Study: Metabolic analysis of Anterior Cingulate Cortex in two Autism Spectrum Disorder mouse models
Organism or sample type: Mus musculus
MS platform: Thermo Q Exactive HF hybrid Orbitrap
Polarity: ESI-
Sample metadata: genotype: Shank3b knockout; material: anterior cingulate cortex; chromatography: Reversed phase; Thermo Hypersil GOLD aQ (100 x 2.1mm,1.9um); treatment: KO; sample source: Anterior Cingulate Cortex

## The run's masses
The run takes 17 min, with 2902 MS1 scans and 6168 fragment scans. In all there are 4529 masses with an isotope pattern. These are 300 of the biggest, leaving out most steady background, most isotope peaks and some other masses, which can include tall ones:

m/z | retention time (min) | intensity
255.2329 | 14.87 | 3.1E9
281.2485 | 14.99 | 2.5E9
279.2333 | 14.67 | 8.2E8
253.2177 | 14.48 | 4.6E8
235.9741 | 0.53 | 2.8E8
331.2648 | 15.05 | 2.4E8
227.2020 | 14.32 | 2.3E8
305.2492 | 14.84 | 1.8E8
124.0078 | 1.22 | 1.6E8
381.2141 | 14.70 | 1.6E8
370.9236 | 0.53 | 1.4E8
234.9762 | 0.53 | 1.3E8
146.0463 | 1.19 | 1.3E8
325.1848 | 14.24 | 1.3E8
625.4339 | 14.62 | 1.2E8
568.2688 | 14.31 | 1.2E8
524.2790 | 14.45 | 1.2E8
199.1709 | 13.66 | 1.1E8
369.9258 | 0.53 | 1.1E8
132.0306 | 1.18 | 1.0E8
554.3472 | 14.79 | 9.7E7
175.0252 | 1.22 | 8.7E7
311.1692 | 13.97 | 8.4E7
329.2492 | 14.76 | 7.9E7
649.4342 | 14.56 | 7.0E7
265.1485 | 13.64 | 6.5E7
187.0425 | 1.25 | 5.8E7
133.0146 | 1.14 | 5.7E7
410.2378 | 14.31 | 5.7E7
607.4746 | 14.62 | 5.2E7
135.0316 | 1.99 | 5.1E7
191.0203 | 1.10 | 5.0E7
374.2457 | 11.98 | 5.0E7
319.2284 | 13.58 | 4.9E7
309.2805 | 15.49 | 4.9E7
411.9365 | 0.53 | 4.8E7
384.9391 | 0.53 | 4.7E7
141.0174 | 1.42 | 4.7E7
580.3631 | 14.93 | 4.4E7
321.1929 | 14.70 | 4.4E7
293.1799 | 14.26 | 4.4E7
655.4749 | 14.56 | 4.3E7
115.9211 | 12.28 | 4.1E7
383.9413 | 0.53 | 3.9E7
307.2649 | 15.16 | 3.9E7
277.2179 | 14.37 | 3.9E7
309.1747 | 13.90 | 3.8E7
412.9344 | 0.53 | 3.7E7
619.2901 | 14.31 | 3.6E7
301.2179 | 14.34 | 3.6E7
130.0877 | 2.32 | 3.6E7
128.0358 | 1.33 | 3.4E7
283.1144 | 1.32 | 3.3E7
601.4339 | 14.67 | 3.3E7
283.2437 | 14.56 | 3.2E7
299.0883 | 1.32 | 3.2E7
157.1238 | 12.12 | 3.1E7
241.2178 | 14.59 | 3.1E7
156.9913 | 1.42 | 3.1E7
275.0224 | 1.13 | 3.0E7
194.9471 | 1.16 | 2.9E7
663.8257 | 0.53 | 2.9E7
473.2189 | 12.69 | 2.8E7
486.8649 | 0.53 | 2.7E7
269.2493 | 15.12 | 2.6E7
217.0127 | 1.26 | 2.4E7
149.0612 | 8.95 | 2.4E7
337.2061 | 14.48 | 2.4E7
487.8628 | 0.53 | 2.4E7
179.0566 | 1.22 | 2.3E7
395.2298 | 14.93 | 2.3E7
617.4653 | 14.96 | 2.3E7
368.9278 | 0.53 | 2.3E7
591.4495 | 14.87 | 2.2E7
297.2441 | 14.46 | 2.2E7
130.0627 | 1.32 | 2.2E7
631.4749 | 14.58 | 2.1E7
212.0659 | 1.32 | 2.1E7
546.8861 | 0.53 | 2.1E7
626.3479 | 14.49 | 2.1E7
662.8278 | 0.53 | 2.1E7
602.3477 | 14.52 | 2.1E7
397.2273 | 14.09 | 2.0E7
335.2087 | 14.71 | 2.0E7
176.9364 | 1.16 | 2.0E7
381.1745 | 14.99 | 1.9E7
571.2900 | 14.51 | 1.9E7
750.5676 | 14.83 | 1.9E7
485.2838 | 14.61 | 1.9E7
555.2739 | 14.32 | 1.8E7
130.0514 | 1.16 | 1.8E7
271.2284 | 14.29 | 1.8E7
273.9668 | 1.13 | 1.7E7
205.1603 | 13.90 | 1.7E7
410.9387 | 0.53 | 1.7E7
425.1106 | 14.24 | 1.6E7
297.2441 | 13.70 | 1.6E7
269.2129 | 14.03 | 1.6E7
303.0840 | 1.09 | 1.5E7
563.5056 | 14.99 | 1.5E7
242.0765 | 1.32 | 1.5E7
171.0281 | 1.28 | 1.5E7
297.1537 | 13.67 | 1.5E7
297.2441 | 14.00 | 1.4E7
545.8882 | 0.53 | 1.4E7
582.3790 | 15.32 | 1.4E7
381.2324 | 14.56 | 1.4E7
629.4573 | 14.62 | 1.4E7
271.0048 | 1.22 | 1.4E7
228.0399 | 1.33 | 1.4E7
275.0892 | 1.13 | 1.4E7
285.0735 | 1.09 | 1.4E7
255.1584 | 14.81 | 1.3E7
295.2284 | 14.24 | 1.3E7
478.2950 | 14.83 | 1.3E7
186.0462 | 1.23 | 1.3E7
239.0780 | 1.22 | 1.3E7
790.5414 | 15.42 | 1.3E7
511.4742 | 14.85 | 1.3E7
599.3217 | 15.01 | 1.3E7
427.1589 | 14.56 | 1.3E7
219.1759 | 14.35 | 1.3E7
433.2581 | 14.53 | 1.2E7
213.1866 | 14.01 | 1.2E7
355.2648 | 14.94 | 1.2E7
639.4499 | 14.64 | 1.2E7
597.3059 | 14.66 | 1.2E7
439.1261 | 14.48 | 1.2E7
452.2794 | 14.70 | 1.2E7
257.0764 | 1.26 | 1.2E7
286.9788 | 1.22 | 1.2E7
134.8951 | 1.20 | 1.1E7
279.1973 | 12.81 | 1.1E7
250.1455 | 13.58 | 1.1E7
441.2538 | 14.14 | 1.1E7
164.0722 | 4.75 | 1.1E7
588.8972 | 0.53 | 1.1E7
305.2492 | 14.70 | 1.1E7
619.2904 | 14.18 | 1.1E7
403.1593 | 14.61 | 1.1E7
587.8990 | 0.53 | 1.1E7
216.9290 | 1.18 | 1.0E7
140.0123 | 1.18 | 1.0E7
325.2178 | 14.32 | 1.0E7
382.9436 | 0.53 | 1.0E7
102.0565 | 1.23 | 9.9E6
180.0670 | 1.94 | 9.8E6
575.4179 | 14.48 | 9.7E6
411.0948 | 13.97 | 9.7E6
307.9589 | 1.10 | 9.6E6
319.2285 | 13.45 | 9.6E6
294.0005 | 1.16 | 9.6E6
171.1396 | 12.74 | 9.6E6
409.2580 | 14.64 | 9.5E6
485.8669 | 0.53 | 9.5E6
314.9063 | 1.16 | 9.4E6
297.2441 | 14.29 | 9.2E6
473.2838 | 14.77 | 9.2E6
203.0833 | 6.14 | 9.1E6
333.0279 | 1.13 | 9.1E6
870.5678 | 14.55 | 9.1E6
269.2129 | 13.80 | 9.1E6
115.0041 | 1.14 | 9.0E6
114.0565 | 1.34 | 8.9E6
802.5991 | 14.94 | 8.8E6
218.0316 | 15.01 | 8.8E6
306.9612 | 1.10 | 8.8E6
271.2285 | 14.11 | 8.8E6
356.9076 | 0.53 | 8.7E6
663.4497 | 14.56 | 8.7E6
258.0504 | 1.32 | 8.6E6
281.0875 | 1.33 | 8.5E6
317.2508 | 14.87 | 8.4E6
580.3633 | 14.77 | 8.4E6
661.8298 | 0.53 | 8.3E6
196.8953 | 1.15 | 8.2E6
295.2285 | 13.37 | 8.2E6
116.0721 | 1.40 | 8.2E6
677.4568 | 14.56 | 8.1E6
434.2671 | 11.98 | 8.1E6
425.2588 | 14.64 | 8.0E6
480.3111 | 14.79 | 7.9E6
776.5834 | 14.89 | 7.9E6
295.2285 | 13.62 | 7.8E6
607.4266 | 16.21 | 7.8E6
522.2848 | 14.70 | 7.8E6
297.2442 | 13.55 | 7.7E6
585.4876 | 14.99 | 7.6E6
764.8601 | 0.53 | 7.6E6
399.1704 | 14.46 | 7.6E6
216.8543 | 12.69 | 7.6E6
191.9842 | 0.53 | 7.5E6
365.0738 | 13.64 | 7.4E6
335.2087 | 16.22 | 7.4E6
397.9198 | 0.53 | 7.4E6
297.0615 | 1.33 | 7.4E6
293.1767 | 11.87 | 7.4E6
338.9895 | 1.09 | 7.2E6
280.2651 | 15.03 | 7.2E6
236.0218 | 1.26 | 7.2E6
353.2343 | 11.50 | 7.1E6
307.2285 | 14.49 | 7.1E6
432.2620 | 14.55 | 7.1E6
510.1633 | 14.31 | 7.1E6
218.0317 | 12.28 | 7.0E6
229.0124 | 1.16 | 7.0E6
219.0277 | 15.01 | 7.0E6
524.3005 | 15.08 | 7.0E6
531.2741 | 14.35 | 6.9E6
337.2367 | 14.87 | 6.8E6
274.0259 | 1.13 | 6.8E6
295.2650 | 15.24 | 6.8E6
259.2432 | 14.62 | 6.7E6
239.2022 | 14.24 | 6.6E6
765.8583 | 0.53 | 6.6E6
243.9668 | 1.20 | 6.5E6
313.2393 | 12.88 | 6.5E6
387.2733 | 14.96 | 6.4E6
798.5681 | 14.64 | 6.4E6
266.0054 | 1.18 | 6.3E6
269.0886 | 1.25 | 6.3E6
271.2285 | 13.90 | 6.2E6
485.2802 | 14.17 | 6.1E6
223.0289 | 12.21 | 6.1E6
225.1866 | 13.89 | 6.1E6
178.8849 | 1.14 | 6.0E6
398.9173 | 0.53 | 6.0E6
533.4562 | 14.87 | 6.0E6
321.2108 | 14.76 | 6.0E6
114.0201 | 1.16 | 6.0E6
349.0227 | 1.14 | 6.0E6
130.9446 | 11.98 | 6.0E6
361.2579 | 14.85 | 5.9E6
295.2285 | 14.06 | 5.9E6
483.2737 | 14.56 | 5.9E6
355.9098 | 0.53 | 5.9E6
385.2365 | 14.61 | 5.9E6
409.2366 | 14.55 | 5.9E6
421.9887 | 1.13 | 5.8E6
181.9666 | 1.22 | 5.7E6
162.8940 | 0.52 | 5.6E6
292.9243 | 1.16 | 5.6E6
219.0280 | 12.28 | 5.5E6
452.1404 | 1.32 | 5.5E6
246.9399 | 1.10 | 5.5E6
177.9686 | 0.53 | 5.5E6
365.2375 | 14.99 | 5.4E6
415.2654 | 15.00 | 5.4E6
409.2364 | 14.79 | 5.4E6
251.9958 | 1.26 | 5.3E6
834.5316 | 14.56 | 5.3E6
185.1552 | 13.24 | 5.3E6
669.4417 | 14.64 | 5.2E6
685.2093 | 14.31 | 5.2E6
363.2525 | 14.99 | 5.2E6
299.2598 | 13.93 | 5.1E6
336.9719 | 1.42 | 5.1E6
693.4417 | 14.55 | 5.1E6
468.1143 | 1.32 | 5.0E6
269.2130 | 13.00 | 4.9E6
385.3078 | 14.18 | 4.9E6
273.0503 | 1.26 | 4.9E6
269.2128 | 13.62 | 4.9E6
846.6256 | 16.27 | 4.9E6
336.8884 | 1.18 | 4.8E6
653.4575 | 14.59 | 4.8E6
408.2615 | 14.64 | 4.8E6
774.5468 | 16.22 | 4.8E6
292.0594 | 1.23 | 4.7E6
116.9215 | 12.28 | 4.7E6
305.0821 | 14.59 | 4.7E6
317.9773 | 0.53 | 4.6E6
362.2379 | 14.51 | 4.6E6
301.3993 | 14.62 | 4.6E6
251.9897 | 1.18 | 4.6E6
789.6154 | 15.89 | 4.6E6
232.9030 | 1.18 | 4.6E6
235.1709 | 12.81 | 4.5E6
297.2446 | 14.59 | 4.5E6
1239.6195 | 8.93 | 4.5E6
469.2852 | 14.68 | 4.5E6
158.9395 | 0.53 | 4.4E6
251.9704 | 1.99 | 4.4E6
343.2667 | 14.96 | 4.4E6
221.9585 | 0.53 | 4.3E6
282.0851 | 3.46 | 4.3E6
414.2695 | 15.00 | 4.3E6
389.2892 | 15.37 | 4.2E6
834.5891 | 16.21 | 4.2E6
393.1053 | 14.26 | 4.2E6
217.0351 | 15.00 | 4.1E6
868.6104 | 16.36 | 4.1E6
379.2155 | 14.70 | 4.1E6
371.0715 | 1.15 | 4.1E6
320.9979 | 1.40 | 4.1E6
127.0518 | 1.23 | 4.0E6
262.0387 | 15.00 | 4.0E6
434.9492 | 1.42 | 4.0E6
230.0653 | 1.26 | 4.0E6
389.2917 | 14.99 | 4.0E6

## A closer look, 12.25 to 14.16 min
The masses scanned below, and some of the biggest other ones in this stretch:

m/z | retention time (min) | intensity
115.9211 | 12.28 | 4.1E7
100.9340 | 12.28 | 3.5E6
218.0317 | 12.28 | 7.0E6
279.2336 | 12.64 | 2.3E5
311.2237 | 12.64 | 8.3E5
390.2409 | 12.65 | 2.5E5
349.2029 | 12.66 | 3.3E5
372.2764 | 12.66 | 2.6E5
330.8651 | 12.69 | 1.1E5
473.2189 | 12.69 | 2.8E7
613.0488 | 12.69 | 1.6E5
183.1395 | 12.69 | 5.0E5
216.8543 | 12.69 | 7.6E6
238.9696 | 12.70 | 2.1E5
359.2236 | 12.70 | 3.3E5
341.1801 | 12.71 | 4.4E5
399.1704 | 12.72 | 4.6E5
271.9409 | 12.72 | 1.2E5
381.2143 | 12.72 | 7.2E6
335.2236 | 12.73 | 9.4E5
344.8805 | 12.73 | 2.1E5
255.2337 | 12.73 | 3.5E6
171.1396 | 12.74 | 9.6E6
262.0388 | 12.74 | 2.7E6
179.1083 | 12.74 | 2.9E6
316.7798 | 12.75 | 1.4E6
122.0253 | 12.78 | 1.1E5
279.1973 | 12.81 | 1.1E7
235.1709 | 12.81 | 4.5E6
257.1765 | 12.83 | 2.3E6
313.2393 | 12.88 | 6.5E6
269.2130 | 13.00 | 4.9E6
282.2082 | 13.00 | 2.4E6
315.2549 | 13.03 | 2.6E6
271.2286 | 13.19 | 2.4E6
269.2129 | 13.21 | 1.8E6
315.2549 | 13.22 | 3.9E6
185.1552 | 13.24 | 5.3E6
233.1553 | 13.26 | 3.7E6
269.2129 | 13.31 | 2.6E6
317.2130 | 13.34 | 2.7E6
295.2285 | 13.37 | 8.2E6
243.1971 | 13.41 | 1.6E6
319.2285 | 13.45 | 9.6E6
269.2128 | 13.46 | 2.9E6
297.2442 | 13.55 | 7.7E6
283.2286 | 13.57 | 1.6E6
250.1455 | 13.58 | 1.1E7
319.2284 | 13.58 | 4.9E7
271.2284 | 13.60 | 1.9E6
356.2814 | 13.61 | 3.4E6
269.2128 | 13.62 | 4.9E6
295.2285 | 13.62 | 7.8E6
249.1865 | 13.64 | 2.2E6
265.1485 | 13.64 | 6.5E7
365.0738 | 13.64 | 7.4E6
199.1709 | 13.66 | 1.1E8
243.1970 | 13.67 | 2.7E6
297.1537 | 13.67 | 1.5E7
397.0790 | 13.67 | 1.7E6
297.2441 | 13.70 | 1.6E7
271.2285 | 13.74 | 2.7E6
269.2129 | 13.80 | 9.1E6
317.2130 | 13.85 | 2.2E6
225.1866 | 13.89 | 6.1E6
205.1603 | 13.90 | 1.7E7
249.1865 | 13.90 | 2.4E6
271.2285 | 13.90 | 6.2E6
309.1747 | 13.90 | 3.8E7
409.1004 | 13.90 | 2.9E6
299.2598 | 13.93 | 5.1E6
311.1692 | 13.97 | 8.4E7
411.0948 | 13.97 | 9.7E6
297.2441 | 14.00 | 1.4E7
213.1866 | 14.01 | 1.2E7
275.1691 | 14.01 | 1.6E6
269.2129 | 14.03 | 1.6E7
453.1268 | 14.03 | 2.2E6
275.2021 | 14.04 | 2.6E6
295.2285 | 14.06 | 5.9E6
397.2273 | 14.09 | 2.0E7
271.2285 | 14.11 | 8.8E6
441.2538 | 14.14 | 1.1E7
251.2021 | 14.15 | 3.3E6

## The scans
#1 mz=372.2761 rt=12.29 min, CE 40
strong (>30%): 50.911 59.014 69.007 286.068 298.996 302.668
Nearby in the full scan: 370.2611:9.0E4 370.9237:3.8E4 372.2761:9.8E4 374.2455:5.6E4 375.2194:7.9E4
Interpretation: Ion formula probably C20H38NO5-. Some main peaks are unassigned, so the spectrum may be mixed.

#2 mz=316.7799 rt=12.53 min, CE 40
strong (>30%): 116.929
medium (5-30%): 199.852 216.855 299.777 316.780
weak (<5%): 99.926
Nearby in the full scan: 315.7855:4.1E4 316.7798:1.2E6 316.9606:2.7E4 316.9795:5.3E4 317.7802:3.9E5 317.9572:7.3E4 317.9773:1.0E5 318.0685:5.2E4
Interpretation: Reads as inorganic or metal-containing ion.

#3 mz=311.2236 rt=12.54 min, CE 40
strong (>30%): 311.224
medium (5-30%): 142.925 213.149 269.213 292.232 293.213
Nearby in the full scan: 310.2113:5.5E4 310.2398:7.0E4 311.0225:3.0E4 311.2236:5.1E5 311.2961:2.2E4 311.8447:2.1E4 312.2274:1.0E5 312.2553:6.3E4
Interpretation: Mass differences fit H2O to 293.213, C2H2O to 269.213. Assigned product ions: 293.213 C18H29O3-, 269.213 C16H29O3-, 213.149 C12H21O3-. C18H31O4-; most likely C18H32O4 as [M-H]-. No structure assigned.

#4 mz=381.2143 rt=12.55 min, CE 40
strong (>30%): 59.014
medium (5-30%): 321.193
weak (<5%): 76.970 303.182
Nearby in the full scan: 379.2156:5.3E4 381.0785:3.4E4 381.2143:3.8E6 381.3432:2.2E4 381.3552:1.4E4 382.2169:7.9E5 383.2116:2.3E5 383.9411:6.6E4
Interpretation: Fragments: 321.193 C15H29O7-, 59.014 C2H3O2-. The ion is best explained as C17H33O9-.

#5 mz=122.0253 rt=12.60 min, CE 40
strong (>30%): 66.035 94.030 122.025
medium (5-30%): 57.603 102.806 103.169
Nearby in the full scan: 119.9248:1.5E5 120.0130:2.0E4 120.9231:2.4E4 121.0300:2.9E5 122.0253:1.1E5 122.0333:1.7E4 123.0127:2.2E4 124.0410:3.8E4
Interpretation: Mass differences fit CO to 94.030. C6H4NO2-; most likely C6H5NO2 as [M-H]-. No structure assigned.
Candidates for C6H5NO2 [M-H]-, with the chance of each:
  1H-pyrrole-2,5-dicarbaldehyde, O=Cc1ccc(C=O)[nH]1, p=8%
  1H-pyrrole-2,4-dicarbaldehyde, O=Cc1c[nH]c(C=O)c1, p=5%
  other, p=87%

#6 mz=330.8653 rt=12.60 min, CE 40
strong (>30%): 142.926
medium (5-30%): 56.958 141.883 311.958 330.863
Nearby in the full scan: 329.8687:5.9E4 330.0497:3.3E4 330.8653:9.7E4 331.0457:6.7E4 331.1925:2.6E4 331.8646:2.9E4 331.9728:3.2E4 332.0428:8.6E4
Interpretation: Reads as inorganic or metal-containing ion. The spectrum may be mixed.

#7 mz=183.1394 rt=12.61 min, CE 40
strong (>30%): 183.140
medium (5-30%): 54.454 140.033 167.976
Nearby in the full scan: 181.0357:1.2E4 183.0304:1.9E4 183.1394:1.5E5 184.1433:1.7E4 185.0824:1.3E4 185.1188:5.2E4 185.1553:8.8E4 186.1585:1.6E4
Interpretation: Ion formula probably C11H19O2-. A better scan would help confirm this.

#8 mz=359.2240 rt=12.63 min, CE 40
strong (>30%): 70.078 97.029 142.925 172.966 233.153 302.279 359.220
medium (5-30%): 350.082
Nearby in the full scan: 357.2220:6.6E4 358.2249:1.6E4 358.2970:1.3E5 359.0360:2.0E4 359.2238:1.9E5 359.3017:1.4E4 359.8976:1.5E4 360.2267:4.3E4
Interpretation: Ion formula probably C22H31O4-. Some main peaks are unassigned, so the spectrum may be mixed.

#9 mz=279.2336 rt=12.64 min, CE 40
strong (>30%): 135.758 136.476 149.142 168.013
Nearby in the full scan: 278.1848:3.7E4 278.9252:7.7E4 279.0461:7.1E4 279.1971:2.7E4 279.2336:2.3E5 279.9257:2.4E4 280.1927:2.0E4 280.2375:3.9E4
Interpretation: Ion formula probably C18H31O2-. A better scan would help confirm this. Some main peaks are unassigned, so the spectrum may be mixed.

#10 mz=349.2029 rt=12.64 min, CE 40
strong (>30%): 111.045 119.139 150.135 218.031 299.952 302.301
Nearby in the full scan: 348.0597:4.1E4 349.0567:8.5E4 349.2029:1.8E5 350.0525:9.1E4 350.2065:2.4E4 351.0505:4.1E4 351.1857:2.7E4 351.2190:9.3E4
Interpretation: The ion is C20H29O5-. Some main peaks are unassigned, so the spectrum may be mixed.

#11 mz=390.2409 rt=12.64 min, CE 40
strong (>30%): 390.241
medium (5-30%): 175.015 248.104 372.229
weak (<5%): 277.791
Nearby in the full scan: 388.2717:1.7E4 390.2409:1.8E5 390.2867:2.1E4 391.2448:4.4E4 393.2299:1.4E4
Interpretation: Mass differences fit H2O to 372.229. C21H32N3O4-; most likely C21H33N3O4 as [M-H]-. No structure assigned. A better scan would help confirm this.
Candidates for C21H33N3O4 [M-H]-, with the chance of each:
  CC(C)(C)C(=O)Nc1cc(NC(=O)C(C)(C)C)c(O)c(NC(=O)C(C)(C)C)c1 (in silico), p=11%
  CC(C)(C)NC(=O)c1cc(NC(=O)C(C)(C)C)c(O)c(NC(=O)C(C)(C)C)c1, p=5%
  other, p=84%

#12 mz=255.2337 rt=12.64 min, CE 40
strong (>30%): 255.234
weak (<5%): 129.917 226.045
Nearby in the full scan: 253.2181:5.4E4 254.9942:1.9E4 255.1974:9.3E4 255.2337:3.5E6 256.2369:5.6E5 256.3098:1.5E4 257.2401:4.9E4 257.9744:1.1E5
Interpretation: The ion is C16H31O2-. A better scan would help confirm this.

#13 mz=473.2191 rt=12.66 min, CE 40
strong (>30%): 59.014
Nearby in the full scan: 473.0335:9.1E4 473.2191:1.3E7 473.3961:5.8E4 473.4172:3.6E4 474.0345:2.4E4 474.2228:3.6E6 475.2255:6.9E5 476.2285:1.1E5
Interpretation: Ion formula probably C26H33O8-. A better scan would help confirm this.

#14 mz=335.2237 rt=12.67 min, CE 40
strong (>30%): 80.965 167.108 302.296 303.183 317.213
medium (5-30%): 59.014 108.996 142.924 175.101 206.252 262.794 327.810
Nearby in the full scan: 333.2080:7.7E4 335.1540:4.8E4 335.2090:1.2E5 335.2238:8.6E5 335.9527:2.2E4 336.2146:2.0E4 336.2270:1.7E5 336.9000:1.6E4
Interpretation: Mass differences fit H2O to 317.213. The ion is C20H31O4-.

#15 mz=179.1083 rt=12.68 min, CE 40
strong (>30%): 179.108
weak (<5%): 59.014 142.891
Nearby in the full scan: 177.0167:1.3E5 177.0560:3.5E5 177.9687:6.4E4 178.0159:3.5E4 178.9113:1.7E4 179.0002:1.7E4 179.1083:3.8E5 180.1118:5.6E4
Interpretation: The ion is C11H15O2-. A better scan would help confirm this.

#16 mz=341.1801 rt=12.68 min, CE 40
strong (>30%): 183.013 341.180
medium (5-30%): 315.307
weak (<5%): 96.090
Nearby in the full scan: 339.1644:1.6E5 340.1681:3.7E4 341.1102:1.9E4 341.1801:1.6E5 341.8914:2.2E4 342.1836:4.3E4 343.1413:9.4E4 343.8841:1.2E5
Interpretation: Ion formula probably C18H29O4S-. A better scan would help confirm this.

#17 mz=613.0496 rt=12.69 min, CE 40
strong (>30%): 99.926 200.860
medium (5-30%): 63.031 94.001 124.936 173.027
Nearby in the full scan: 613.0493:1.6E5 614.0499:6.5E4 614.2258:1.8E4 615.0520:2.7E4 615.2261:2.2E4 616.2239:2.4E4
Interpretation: Reads as inorganic or metal-containing ion.

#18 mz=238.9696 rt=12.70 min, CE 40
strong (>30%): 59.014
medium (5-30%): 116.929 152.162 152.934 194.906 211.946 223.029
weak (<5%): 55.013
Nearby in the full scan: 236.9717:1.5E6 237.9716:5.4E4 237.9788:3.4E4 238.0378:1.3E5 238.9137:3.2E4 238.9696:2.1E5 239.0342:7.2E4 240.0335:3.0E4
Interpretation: Tentative formulas, best first: C6H7O6S2- 0.42. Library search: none.

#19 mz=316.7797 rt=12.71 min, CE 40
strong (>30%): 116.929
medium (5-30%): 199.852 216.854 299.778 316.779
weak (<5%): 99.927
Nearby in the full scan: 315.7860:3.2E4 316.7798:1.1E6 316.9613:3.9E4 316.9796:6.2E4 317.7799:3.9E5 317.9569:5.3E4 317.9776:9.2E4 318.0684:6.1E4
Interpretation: Reads as inorganic or metal-containing ion.

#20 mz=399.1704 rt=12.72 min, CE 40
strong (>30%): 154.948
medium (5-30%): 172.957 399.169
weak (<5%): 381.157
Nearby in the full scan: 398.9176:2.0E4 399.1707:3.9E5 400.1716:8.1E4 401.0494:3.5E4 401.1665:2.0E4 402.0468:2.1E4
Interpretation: Ion formula probably C23H22F3N2O-. This ion alone may not settle the call. Some main peaks are unassigned, so the spectrum may be mixed.

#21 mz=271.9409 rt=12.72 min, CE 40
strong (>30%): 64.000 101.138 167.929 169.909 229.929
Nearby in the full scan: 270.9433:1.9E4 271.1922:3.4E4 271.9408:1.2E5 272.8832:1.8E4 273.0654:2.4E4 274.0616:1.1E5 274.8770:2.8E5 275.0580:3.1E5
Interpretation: Reads as inorganic or metal-containing ion. A better scan would help confirm this.

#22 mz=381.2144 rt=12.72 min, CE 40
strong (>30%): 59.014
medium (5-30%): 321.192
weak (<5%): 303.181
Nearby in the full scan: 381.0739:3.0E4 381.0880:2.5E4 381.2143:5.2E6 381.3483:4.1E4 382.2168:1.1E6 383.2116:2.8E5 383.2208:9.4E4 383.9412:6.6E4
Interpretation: Assigned product ions: 321.192 C15H29O7-, 59.014 C2H3O2-. The ion is best explained as C17H33O9-.

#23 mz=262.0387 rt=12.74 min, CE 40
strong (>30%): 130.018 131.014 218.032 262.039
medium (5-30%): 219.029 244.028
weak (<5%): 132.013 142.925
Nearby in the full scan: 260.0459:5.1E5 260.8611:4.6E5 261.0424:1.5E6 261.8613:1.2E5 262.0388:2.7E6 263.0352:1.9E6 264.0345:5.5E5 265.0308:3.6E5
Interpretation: Reads as metal adduct ion.

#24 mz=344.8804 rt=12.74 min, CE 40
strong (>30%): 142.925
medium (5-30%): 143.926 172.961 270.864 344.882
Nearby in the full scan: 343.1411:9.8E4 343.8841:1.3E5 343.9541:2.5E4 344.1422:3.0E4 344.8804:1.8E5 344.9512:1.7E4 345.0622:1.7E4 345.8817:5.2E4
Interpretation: Reads as inorganic or metal-containing ion. A better scan would help confirm this.

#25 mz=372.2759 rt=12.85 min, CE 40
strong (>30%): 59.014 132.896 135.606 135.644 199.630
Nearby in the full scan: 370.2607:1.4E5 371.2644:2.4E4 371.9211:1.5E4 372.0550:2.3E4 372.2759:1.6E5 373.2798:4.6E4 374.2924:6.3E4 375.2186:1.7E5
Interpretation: Ion formula probably C20H38NO5-. A better scan would help confirm this. Some main peaks are unassigned, so the spectrum may be mixed.

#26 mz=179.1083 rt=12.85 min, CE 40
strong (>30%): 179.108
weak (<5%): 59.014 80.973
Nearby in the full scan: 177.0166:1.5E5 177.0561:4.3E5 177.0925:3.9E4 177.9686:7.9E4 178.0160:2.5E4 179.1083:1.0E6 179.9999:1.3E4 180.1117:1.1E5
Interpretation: The ion is C11H15O2-. A better scan would help confirm this.

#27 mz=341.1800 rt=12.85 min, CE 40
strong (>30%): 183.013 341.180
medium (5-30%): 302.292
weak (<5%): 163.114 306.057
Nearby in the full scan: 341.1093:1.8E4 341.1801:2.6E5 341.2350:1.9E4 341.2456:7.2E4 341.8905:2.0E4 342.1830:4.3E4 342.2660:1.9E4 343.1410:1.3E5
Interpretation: Ion formula probably C18H29O4S-. A better scan would help confirm this.

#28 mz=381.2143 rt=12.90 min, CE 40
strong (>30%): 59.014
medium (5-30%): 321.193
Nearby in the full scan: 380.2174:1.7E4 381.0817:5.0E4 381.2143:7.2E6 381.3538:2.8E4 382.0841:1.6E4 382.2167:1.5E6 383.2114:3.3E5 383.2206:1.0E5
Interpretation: Fragments: 321.193 C15H29O7-, 59.014 C2H3O2-. Level 4: C17H33O9-.

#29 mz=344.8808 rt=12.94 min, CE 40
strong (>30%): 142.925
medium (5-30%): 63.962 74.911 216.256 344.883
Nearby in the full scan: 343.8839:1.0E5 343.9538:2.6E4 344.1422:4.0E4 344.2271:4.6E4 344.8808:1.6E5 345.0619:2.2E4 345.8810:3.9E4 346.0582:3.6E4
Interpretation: Reads as inorganic or metal-containing ion.

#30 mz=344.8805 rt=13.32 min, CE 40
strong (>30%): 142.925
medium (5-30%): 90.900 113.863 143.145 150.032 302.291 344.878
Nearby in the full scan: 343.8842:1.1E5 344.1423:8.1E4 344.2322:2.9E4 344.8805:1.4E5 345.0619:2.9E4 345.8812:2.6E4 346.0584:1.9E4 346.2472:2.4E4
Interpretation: Reads as inorganic or metal-containing ion. A better scan would help confirm this. The spectrum may be mixed.

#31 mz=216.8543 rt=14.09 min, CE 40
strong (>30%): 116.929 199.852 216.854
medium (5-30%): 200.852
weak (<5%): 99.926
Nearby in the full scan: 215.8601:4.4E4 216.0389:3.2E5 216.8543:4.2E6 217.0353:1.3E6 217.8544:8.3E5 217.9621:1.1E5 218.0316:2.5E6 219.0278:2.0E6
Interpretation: Reads as inorganic or metal-containing ion.

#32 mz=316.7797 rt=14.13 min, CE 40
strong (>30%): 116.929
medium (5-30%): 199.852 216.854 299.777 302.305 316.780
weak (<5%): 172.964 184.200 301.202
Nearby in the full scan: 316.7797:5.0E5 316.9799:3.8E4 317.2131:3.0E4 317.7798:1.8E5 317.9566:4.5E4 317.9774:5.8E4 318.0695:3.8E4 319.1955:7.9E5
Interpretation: Reads as inorganic or metal-containing ion.

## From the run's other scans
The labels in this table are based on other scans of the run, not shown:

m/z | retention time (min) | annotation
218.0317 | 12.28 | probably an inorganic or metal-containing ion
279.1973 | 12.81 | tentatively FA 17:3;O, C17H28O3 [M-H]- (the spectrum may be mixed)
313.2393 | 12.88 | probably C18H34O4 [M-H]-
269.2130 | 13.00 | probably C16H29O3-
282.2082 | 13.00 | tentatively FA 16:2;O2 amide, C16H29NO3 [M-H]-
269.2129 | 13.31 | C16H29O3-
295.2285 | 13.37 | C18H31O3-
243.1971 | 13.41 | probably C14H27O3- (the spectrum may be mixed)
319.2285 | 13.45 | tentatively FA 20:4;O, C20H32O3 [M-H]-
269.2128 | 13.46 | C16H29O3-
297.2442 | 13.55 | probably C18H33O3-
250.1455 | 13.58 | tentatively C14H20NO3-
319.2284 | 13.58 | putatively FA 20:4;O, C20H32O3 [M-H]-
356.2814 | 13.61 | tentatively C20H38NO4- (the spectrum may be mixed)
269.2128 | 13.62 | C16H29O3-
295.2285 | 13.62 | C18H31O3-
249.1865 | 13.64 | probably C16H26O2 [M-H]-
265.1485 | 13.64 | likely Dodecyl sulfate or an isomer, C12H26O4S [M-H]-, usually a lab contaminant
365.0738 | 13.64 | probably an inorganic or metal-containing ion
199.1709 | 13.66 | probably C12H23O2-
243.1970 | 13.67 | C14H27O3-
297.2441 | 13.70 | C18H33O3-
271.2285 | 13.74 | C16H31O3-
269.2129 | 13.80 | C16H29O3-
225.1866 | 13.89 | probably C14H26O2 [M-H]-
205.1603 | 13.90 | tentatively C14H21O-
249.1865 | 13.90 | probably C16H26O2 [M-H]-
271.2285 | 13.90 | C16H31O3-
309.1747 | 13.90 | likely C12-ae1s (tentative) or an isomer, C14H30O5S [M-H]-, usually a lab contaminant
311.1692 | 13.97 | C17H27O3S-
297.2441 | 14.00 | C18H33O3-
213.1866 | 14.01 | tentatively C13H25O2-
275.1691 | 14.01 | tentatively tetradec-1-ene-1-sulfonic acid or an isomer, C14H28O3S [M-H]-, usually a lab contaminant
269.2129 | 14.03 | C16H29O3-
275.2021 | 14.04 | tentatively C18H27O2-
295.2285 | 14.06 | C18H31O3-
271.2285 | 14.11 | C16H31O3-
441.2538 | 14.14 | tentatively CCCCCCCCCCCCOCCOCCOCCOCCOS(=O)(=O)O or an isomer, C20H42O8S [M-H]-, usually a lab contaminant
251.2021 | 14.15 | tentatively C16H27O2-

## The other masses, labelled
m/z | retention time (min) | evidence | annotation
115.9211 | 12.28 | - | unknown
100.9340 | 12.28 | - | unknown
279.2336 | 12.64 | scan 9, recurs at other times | tentatively C18H31O2- (the spectrum may be mixed) (perhaps background, or a peak's tail)
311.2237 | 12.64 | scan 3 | probably C18H32O4 [M-H]-
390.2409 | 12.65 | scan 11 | probably C21H33N3O4 [M-H]-
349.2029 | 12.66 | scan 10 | probably C20H29O5- (the spectrum may be mixed)
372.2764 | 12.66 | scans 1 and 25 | tentatively C20H38NO5- (the spectrum may be mixed)
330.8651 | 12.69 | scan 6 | probably an inorganic or metal-containing ion
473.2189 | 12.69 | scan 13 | tentatively C26H33O8-
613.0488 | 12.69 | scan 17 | probably an inorganic or metal-containing ion
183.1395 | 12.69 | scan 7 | tentatively C11H19O2-
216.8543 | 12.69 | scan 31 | probably an inorganic or metal-containing ion
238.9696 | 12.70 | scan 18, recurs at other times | unknown (perhaps background, or a peak's tail)
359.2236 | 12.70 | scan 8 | tentatively C22H31O4- (the spectrum may be mixed)
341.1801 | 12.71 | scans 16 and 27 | tentatively C18H29O4S-
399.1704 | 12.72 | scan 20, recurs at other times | tentatively C23H22F3N2O- (the spectrum may be mixed) (perhaps background, or a peak's tail)
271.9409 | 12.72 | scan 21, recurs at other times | probably an inorganic or metal-containing ion (perhaps background, or a peak's tail)
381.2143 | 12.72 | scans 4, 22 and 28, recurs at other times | C17H33O9- (perhaps background, or a peak's tail)
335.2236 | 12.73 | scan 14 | probably C20H31O4-
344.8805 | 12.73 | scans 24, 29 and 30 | probably an inorganic or metal-containing ion
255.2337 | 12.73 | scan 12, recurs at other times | probably C16H31O2- (perhaps background, or a peak's tail)
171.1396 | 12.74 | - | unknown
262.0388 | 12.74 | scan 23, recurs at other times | probably a metal adduct ion (perhaps background, or a peak's tail)
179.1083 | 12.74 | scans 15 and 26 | probably C11H15O2-
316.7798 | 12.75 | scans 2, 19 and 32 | probably an inorganic or metal-containing ion
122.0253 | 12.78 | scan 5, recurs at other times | probably C6H5NO2 [M-H]- (perhaps background, or a peak's tail)
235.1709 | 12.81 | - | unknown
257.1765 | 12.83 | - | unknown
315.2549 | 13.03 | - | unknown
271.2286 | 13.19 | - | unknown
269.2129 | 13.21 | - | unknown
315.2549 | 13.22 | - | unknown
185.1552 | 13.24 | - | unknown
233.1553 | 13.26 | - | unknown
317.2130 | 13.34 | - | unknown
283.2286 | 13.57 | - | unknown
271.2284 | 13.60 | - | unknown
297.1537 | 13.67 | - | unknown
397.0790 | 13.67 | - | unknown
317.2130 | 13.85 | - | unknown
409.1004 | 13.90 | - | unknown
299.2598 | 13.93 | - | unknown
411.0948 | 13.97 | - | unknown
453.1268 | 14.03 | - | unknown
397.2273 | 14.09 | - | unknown